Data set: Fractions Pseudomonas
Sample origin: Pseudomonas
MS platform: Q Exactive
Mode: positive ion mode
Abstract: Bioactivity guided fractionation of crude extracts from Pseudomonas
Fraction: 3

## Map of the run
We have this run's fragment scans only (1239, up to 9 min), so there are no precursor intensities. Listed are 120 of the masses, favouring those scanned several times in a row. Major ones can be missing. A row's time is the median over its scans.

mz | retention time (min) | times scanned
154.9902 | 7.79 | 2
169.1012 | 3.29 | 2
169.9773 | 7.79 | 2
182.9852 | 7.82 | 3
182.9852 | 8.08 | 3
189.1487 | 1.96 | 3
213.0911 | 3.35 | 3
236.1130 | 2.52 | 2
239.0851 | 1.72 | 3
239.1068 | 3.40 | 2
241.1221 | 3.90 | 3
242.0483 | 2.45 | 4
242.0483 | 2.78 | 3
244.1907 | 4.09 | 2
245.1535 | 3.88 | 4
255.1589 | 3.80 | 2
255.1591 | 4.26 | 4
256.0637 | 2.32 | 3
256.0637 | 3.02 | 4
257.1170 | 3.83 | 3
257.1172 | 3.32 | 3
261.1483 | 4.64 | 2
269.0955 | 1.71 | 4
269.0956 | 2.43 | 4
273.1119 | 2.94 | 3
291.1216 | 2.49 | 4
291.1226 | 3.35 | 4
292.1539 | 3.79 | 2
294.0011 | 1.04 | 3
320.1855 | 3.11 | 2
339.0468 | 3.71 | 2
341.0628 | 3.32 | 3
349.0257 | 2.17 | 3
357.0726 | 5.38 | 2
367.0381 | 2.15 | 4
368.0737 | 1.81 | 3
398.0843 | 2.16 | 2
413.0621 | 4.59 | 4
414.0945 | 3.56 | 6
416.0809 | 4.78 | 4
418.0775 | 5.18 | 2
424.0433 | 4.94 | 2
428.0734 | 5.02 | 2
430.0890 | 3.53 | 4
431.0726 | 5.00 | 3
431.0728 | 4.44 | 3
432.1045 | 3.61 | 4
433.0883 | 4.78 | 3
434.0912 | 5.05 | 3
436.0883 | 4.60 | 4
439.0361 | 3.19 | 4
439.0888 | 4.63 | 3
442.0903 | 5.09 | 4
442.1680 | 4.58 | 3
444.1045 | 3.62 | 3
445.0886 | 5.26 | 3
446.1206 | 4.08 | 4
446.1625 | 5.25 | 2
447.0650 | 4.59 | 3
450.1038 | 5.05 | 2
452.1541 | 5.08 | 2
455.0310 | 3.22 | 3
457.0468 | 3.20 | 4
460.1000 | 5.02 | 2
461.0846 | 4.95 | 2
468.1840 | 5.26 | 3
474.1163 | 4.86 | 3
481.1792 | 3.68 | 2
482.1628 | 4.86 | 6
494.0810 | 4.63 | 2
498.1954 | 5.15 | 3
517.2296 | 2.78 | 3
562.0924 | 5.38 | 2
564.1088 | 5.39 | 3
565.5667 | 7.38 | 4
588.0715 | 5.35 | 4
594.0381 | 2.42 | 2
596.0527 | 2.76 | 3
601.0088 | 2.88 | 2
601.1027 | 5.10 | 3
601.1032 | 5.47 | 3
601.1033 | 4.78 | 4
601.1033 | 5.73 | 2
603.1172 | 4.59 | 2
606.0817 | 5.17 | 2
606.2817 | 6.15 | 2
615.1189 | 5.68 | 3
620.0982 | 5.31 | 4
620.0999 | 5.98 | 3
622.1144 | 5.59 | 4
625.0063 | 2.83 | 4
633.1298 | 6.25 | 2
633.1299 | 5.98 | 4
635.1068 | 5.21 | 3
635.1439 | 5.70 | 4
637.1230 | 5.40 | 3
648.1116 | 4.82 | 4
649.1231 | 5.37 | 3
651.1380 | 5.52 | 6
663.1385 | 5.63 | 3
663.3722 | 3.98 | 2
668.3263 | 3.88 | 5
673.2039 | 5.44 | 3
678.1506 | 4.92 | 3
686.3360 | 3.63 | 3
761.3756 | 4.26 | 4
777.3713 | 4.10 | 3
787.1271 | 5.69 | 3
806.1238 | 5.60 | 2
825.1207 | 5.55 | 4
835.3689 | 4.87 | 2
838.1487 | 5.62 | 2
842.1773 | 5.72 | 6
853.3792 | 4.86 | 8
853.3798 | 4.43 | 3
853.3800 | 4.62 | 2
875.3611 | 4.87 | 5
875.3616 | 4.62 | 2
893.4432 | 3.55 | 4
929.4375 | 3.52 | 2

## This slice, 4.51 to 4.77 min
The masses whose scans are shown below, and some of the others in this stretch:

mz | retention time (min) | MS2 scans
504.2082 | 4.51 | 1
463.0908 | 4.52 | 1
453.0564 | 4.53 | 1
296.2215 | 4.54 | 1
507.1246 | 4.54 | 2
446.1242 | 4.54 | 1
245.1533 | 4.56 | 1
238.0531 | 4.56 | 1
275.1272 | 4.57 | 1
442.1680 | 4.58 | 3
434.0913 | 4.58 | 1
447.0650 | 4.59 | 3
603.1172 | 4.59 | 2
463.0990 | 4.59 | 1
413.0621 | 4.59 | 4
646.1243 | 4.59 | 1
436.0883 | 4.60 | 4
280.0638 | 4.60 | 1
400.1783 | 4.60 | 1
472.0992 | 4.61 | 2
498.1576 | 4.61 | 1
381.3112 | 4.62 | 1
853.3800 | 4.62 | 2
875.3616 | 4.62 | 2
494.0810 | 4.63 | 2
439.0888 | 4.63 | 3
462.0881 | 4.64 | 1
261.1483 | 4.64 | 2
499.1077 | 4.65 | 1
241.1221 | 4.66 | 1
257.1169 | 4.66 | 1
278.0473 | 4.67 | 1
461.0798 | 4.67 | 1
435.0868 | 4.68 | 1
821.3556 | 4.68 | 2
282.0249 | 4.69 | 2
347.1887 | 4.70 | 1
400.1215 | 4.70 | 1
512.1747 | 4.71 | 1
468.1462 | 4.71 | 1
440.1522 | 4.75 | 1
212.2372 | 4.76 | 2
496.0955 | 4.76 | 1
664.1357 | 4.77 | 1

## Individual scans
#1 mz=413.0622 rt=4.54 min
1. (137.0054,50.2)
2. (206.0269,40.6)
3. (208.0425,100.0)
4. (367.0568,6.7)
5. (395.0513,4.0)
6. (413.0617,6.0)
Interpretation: Reads as iron adduct ion (FeC12H23NO11+). Estimated probability 0.50.

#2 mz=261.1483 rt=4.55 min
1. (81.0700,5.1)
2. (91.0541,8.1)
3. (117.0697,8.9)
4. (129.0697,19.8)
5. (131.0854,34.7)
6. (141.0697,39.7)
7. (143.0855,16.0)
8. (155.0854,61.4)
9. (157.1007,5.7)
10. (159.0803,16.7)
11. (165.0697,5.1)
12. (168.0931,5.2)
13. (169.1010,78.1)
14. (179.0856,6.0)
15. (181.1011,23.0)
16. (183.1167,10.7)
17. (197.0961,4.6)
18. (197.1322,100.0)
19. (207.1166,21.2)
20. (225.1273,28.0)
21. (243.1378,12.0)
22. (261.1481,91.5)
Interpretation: C16H21O3+; most likely C16H20O3 as [M+H]+. No structure assigned. Estimated probability 0.77.
Structure candidates for C16H20O3 [M+H]+, most likely first:
5-(2-methyl-1-oxo-3,4-dihydronaphthalen-2-yl)pentanoic acid, CC1(CCCCC(=O)O)CCc2ccccc2C1=O, p=6%
Lahorenoic acid A, CC(=O)C=Cc1ccccc1CCCCCC(=O)O, p=5%
not listed, p=89%
Fragment ions:
81.0700: C6H9+
91.0541: C7H7+
117.0697: C9H9+
129.0697: C10H9+
131.0854: C10H11+
141.0697: C11H9+
143.0855: C11H11+
155.0854: C12H11+
157.1007: C12H13+
159.0803: C11H11O+
165.0697: C13H9+
169.1010: C13H13+ loss of C3H8O3
179.0856: C14H11+
181.1011: C14H13+
183.1167: C14H15+ loss of C2H6O3
197.0961: C14H13O+
197.1322: C15H17+ loss of CH2O2 + H2O
207.1166: C16H15+ loss of 3 H2O
225.1273: C16H17O+ loss of 2 H2O
243.1378: C16H19O2+ loss of H2O
261.1481: C16H21O3+ (precursor)

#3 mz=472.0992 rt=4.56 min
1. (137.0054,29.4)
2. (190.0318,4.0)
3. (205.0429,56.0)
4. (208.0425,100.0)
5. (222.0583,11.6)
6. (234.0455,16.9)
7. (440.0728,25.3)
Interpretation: Ion formula probably C22H22N3O5S2+. Estimated probability 0.64.
Fragment ions:
137.0054: C7H5OS+
190.0318: C10H8NOS+
205.0429: C10H9N2OS+
208.0425: C10H10NO2S+
222.0583: C11H12NO2S+
440.0728: C21H18N3O4S2+ loss of CH4O

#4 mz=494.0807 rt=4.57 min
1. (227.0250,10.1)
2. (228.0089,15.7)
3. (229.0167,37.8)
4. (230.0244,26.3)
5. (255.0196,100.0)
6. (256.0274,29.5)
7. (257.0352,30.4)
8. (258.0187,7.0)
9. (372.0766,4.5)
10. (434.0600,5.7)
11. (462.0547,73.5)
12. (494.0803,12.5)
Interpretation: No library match. Candidate ion formulas, none certain: C14H24NO16S+, score 0.80. Assuming C14H24NO16S+: fragments: 462.0547 C13H20NO15S+, 434.0600 C12H20NO14S+, 372.0766 C11H18NO13+, 256.0274 C10H10NO5S+, 229.0167 C9H9O5S+. Precursor loses CH4O to 462.0547.

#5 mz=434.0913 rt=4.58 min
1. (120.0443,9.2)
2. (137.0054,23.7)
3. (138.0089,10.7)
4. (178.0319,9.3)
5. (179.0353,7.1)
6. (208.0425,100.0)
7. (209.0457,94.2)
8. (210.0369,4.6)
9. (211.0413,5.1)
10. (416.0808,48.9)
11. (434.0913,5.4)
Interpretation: C20H21N2O5S2+; most likely C20H20N2O5S2 as [M+H]+. No structure assigned. What was isolated is the M+1 isotope of that ion. Estimated probability 0.91.

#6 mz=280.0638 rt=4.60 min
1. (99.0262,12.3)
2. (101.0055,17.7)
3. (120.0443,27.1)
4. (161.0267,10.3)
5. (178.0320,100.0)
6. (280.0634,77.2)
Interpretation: C13H14NO4S+; most likely C13H13NO4S as [M+H]+. No structure assigned. Estimated probability 0.81.
Structure candidates for C13H13NO4S [M+H]+, most likely first:
COC(=O)CC(=O)C1CSC(c2ccccc2O)=N1 (in silico), p=8%
COC(=O)C1CSC(c2ccccc2OC(C)=O)=N1, p=4%
not listed, p=88%
Fragment ions:
99.0262: C5H7S+
101.0055: C4H5OS+
120.0443: C7H6NO+
161.0267: C6H9O3S+
178.0320: C9H8NOS+
280.0634: C13H14NO4S+ (precursor)

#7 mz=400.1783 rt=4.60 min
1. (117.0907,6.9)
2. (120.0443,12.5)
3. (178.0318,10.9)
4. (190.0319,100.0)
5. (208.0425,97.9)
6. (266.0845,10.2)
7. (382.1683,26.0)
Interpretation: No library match. Candidate ion formulas, none certain: C19H30NO6S+, score 0.88. The first would be C19H29NO6S as [M+H]+. Assuming C19H30NO6S+: peaks explained: 382.1683 C19H28NO5S+, 266.0845 C13H16NO3S+, 208.0425 C10H10NO2S+, 190.0319 C10H8NOS+, 178.0318 C9H8NOS+, 120.0443 C7H6NO+, 117.0907 C6H13O2+. Precursor loses H2O to 382.1683.

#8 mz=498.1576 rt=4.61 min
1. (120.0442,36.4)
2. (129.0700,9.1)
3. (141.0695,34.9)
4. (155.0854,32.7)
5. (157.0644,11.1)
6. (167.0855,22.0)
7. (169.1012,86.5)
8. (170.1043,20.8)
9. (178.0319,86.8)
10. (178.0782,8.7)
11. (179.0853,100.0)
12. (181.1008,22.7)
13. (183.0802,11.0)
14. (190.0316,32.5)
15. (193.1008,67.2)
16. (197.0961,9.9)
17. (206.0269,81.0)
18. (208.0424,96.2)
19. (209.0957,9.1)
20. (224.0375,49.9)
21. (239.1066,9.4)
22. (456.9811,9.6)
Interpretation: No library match. Candidate ion formulas, none certain: C26H28NO7S+, score 0.31; C20H29NNaO12+, score 0.16. Small ions: 169.1012 C13H13+, 155.0854 C12H11+, 141.0695 C11H9+, 129.0700 C10H9+.

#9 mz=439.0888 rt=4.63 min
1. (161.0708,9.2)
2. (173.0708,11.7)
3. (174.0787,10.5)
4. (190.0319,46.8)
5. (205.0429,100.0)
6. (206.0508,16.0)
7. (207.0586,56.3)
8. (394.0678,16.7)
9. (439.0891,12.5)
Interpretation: C21H19N4O3S2+; most likely C21H18N4O3S2 as [M+H]+. No structure assigned. Estimated probability 0.93.
Fragment ions:
161.0708: C9H9N2O+
173.0708: C10H9N2O+
174.0787: C10H10N2O+•
190.0319: C10H8NOS+
205.0429: C10H9N2OS+
206.0508: C10H10N2OS+•
207.0586: C10H11N2OS+
394.0678: C20H16N3O2S2+ loss of CH3NO
439.0891: C21H19N4O3S2+ (precursor)

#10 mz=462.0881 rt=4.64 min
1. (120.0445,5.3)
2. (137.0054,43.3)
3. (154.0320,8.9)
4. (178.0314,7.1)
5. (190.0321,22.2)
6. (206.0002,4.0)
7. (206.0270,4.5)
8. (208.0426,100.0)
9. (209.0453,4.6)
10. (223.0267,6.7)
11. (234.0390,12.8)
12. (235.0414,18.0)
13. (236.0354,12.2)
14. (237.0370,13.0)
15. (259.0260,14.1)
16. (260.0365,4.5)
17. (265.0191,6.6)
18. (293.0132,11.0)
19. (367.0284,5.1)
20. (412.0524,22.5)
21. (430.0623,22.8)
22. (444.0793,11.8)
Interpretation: Ion formula probably C21H21ClN3O5S+. Estimated probability 0.81.
Fragment ions:
120.0445: C7H6NO+
137.0054: C7H5OS+
154.0320: C7H8NOS+
178.0314: C9H8NOS+
190.0321: C10H8NOS+
206.0270: C10H8NO2S+
208.0426: C10H10NO2S+
223.0267: C10H8ClN2O2+
234.0390: C11H8NO5+
237.0370: C15H9OS+
259.0260: C13H8ClN2O2+
265.0191: C12H10ClN2OS+
293.0132: C13H10ClN2O2S+
367.0284: C19H12ClN2O2S+
412.0524: C20H15ClN3O3S+
430.0623: C20H17ClN3O4S+ loss of CH4O
444.0793: C21H19ClN3O4S+ loss of H2O

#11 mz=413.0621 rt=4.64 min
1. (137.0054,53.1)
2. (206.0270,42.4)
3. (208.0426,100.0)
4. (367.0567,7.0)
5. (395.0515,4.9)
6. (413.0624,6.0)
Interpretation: Reads as iron adduct ion (FeC12H23NO11+). Estimated probability 0.50.

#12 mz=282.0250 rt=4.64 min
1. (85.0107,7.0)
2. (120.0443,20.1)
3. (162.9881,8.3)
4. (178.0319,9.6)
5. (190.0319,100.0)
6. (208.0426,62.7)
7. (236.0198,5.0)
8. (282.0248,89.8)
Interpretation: C12H12NO3S2+; most likely C12H11NO3S2 as [M+H]+. No structure assigned. Estimated probability 0.73.
Fragment ions:
85.0107: C4H5S+
120.0443: C7H6NO+
162.9881: C5H7O2S2+
178.0319: C9H8NOS+
190.0319: C10H8NOS+ loss of C2H4O2S
208.0426: C10H10NO2S+ loss of C2H2OS
236.0198: C11H10NOS2+ loss of CH2O2
282.0248: C12H12NO3S2+ (precursor)

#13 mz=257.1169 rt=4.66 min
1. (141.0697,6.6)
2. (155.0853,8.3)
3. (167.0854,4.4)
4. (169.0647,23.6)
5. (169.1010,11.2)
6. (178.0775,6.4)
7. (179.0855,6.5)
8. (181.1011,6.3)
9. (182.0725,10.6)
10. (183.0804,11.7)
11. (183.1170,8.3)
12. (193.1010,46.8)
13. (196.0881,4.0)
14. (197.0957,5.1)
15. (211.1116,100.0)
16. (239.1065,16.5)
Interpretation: The ion is C16H17O3+. Estimated probability 1.00.
Fragment ions:
141.0697: C11H9+
155.0853: C12H11+
167.0854: C13H11+ loss of C3H6O3
169.0647: C12H9O+ loss of C4H8O2
169.1010: C13H13+ loss of C3H4O3
179.0855: C14H11+ loss of C2H6O3
181.1011: C14H13+ loss of C2H4O3
182.0725: C13H10O+•
183.0804: C13H11O+ loss of C3H6O2
183.1170: C14H15+ loss of C2H2O3
193.1010: C15H13+ loss of CH2O2 + H2O
197.0957: C14H13O+ loss of C2H4O2
211.1116: C15H15O+ loss of CH2O2
239.1065: C16H15O2+ loss of H2O

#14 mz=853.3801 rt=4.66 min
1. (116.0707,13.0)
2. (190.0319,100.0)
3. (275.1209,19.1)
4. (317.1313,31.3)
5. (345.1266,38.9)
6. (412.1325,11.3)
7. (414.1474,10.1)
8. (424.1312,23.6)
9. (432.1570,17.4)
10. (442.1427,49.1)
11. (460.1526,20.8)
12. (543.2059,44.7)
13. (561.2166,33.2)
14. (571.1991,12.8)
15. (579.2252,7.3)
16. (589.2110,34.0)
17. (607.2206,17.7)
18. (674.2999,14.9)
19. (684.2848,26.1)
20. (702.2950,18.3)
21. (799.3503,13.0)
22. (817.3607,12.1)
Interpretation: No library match. Formula: undetermined. Precursor loses 2 H2O to 817.3607, 3 H2O to 799.3503. Small ions: 116.0707 C5H10NO2+.

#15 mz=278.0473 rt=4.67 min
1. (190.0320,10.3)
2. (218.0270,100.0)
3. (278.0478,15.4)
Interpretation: C13H12NO4S+; most likely C13H11NO4S as [M+H]+. No structure assigned. Estimated probability 0.81.
Fragment ions:
190.0320: C10H8NOS+ loss of C3H4O3
218.0270: C11H8NO2S+ loss of C2H4O2
278.0478: C13H12NO4S+ (precursor)

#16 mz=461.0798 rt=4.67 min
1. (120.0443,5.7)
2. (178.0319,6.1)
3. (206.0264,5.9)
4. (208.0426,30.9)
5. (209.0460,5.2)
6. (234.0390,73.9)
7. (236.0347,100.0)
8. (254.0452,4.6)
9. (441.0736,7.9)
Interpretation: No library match. Candidate ion formulas, none certain: C24H17N2O6S+, score 0.16.

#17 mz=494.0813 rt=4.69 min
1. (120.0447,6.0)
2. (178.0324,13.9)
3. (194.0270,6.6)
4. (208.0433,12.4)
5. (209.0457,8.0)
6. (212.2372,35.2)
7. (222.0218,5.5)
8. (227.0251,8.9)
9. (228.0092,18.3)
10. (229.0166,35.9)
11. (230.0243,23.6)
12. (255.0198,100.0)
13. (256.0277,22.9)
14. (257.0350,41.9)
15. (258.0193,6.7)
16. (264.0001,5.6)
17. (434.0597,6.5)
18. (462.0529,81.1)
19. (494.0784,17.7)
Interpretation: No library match. Candidate ion formulas, none certain: C14H24NO16S+, score 0.27.

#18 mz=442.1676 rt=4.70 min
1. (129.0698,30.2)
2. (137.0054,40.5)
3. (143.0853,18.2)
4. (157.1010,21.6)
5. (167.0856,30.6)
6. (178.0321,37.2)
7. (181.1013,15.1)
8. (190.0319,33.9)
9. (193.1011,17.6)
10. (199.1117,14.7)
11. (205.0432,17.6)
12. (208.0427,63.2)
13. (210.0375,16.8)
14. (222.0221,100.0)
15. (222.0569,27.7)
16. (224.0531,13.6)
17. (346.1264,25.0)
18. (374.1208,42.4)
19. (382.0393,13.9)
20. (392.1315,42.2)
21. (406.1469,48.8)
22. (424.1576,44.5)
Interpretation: C24H28NO5S+; most likely C24H27NO5S as [M+H]+. No structure assigned. Estimated probability 0.96.
Fragment ions:
129.0698: C10H9+
137.0054: C7H5OS+
143.0853: C11H11+
157.1010: C12H13+
167.0856: C13H11+
178.0321: C9H8NOS+
181.1013: C14H13+
190.0319: C10H8NOS+
193.1011: C15H13+
199.1117: C14H15O+
208.0427: C10H10NO2S+
210.0375: C13H8NS+
222.0221: C10H8NO3S+
224.0531: C14H10NS+
346.1264: C22H20NOS+
374.1208: C23H20NO2S+
392.1315: C23H22NO3S+
406.1469: C24H24NO3S+ loss of 2 H2O
424.1576: C24H26NO4S+ loss of H2O

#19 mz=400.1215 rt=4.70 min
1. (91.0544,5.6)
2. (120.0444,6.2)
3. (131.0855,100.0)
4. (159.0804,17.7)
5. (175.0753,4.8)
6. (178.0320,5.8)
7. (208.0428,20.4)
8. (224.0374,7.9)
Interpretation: Formula C21H21NO5S ([M+H]+), rings plus double bonds: 12. No structure assigned.
Fragment ions:
91.0544: C7H7+
120.0444: C7H6NO+
131.0855: C10H11+
159.0804: C11H11O+
175.0753: C11H11O2+
178.0320: C9H8NOS+
208.0428: C10H10NO2S+
224.0374: C10H10NO3S+

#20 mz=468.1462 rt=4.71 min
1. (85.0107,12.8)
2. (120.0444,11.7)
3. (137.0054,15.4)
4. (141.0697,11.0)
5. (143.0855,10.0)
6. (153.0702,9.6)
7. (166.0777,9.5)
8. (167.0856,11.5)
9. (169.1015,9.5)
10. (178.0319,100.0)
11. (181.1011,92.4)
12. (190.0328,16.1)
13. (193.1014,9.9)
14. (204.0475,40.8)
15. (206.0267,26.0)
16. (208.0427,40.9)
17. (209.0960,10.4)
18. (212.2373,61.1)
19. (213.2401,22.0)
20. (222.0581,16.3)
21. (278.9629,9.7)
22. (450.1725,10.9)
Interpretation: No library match. Candidate ion formulas, none certain: C17H30N3O8S2+, score 0.13. Small ions: 169.1015 C13H13+, 143.0855 C11H11+, 141.0697 C11H9+.

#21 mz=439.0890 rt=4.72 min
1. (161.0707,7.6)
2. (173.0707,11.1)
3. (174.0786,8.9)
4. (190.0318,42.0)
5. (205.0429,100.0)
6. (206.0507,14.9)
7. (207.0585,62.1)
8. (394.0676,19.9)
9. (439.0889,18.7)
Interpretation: C21H19N4O3S2+; most likely C21H18N4O3S2 as [M+H]+. No structure assigned. Estimated probability 0.93.
Fragment ions:
161.0707: C9H9N2O+
173.0707: C10H9N2O+
190.0318: C10H8NOS+
205.0429: C10H9N2OS+
206.0507: C10H10N2OS+•
207.0585: C10H11N2OS+
394.0676: C20H16N3O2S2+ loss of CH3NO
439.0889: C21H19N4O3S2+ (precursor)

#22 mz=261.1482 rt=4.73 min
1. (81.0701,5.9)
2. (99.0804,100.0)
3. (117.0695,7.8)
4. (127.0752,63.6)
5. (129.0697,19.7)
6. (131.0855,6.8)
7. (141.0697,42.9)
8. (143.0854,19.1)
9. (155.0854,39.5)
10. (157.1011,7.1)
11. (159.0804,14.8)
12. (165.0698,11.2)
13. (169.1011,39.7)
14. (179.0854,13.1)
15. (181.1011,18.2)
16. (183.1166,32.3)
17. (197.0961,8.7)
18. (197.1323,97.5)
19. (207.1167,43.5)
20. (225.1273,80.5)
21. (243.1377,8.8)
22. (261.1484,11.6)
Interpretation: The ion is C16H21O3+. Estimated probability 1.00.
Fragment ions:
81.0701: C6H9+
99.0804: C6H11O+
117.0695: C9H9+
127.0752: C7H11O2+
129.0697: C10H9+
131.0855: C10H11+
141.0697: C11H9+
143.0854: C11H11+
155.0854: C12H11+
157.1011: C12H13+
159.0804: C11H11O+
165.0698: C13H9+
169.1011: C13H13+ loss of C3H8O3
179.0854: C14H11+
181.1011: C14H13+
183.1166: C14H15+ loss of C2H6O3
197.0961: C14H13O+
197.1323: C15H17+ loss of CH2O2 + H2O
207.1167: C16H15+ loss of 3 H2O
225.1273: C16H17O+ loss of 2 H2O
243.1377: C16H19O2+ loss of H2O
261.1484: C16H21O3+ (precursor)

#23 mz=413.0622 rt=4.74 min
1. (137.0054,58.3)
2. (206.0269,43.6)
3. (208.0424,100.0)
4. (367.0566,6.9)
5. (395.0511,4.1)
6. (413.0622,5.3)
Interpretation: Reads as iron adduct ion (FeC12H23NO11+). Estimated probability 0.50.

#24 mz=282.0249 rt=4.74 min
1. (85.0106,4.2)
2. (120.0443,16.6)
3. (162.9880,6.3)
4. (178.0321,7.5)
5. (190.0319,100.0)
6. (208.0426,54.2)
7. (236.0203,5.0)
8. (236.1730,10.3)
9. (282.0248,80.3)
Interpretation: C12H12NO3S2+; most likely C12H11NO3S2 as [M+H]+. No structure assigned. Estimated probability 0.73.
Fragment ions:
85.0106: C4H5S+
120.0443: C7H6NO+
162.9880: C5H7O2S2+
178.0321: C9H8NOS+
190.0319: C10H8NOS+ loss of C2H4O2S
208.0426: C10H10NO2S+ loss of C2H2OS
236.0203: C11H10NOS2+ loss of CH2O2
282.0248: C12H12NO3S2+ (precursor)

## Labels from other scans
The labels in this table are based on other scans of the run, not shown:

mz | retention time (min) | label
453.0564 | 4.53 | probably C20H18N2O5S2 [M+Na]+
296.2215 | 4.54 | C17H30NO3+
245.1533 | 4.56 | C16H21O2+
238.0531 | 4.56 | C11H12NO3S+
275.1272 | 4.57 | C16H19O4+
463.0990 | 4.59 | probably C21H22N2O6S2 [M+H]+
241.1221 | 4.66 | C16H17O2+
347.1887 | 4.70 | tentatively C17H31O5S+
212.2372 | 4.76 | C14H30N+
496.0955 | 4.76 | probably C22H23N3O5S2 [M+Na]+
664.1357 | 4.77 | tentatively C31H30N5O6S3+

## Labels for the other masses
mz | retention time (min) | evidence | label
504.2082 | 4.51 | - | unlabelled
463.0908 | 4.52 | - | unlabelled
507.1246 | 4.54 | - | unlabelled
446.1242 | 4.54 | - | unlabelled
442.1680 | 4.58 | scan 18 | probably C24H27NO5S [M+H]+
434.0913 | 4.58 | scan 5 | perhaps an isotope peak of C20H21N2O5S2+
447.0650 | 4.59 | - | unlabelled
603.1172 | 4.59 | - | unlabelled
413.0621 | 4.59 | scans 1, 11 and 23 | probably an iron adduct ion
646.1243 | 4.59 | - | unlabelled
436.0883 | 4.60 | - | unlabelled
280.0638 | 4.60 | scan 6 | probably C13H13NO4S [M+H]+
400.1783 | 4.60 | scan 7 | unlabelled
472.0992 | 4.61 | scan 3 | tentatively C22H22N3O5S2+
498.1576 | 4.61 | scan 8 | unlabelled
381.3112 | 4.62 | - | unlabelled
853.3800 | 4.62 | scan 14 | unlabelled
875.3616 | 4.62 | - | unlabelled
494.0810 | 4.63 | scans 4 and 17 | unlabelled
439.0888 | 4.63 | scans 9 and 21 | probably C21H18N4O3S2 [M+H]+
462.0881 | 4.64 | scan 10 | tentatively C21H21ClN3O5S+
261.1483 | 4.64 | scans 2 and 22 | probably C16H20O3 [M+H]+
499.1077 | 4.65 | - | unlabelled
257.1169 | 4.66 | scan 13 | C16H17O3+
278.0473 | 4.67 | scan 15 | probably C13H11NO4S [M+H]+
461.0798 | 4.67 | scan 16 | unlabelled
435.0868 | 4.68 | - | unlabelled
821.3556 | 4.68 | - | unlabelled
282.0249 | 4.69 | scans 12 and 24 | probably C12H11NO3S2 [M+H]+
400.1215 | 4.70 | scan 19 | probably C21H21NO5S [M+H]+
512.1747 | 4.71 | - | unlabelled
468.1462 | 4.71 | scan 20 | unlabelled
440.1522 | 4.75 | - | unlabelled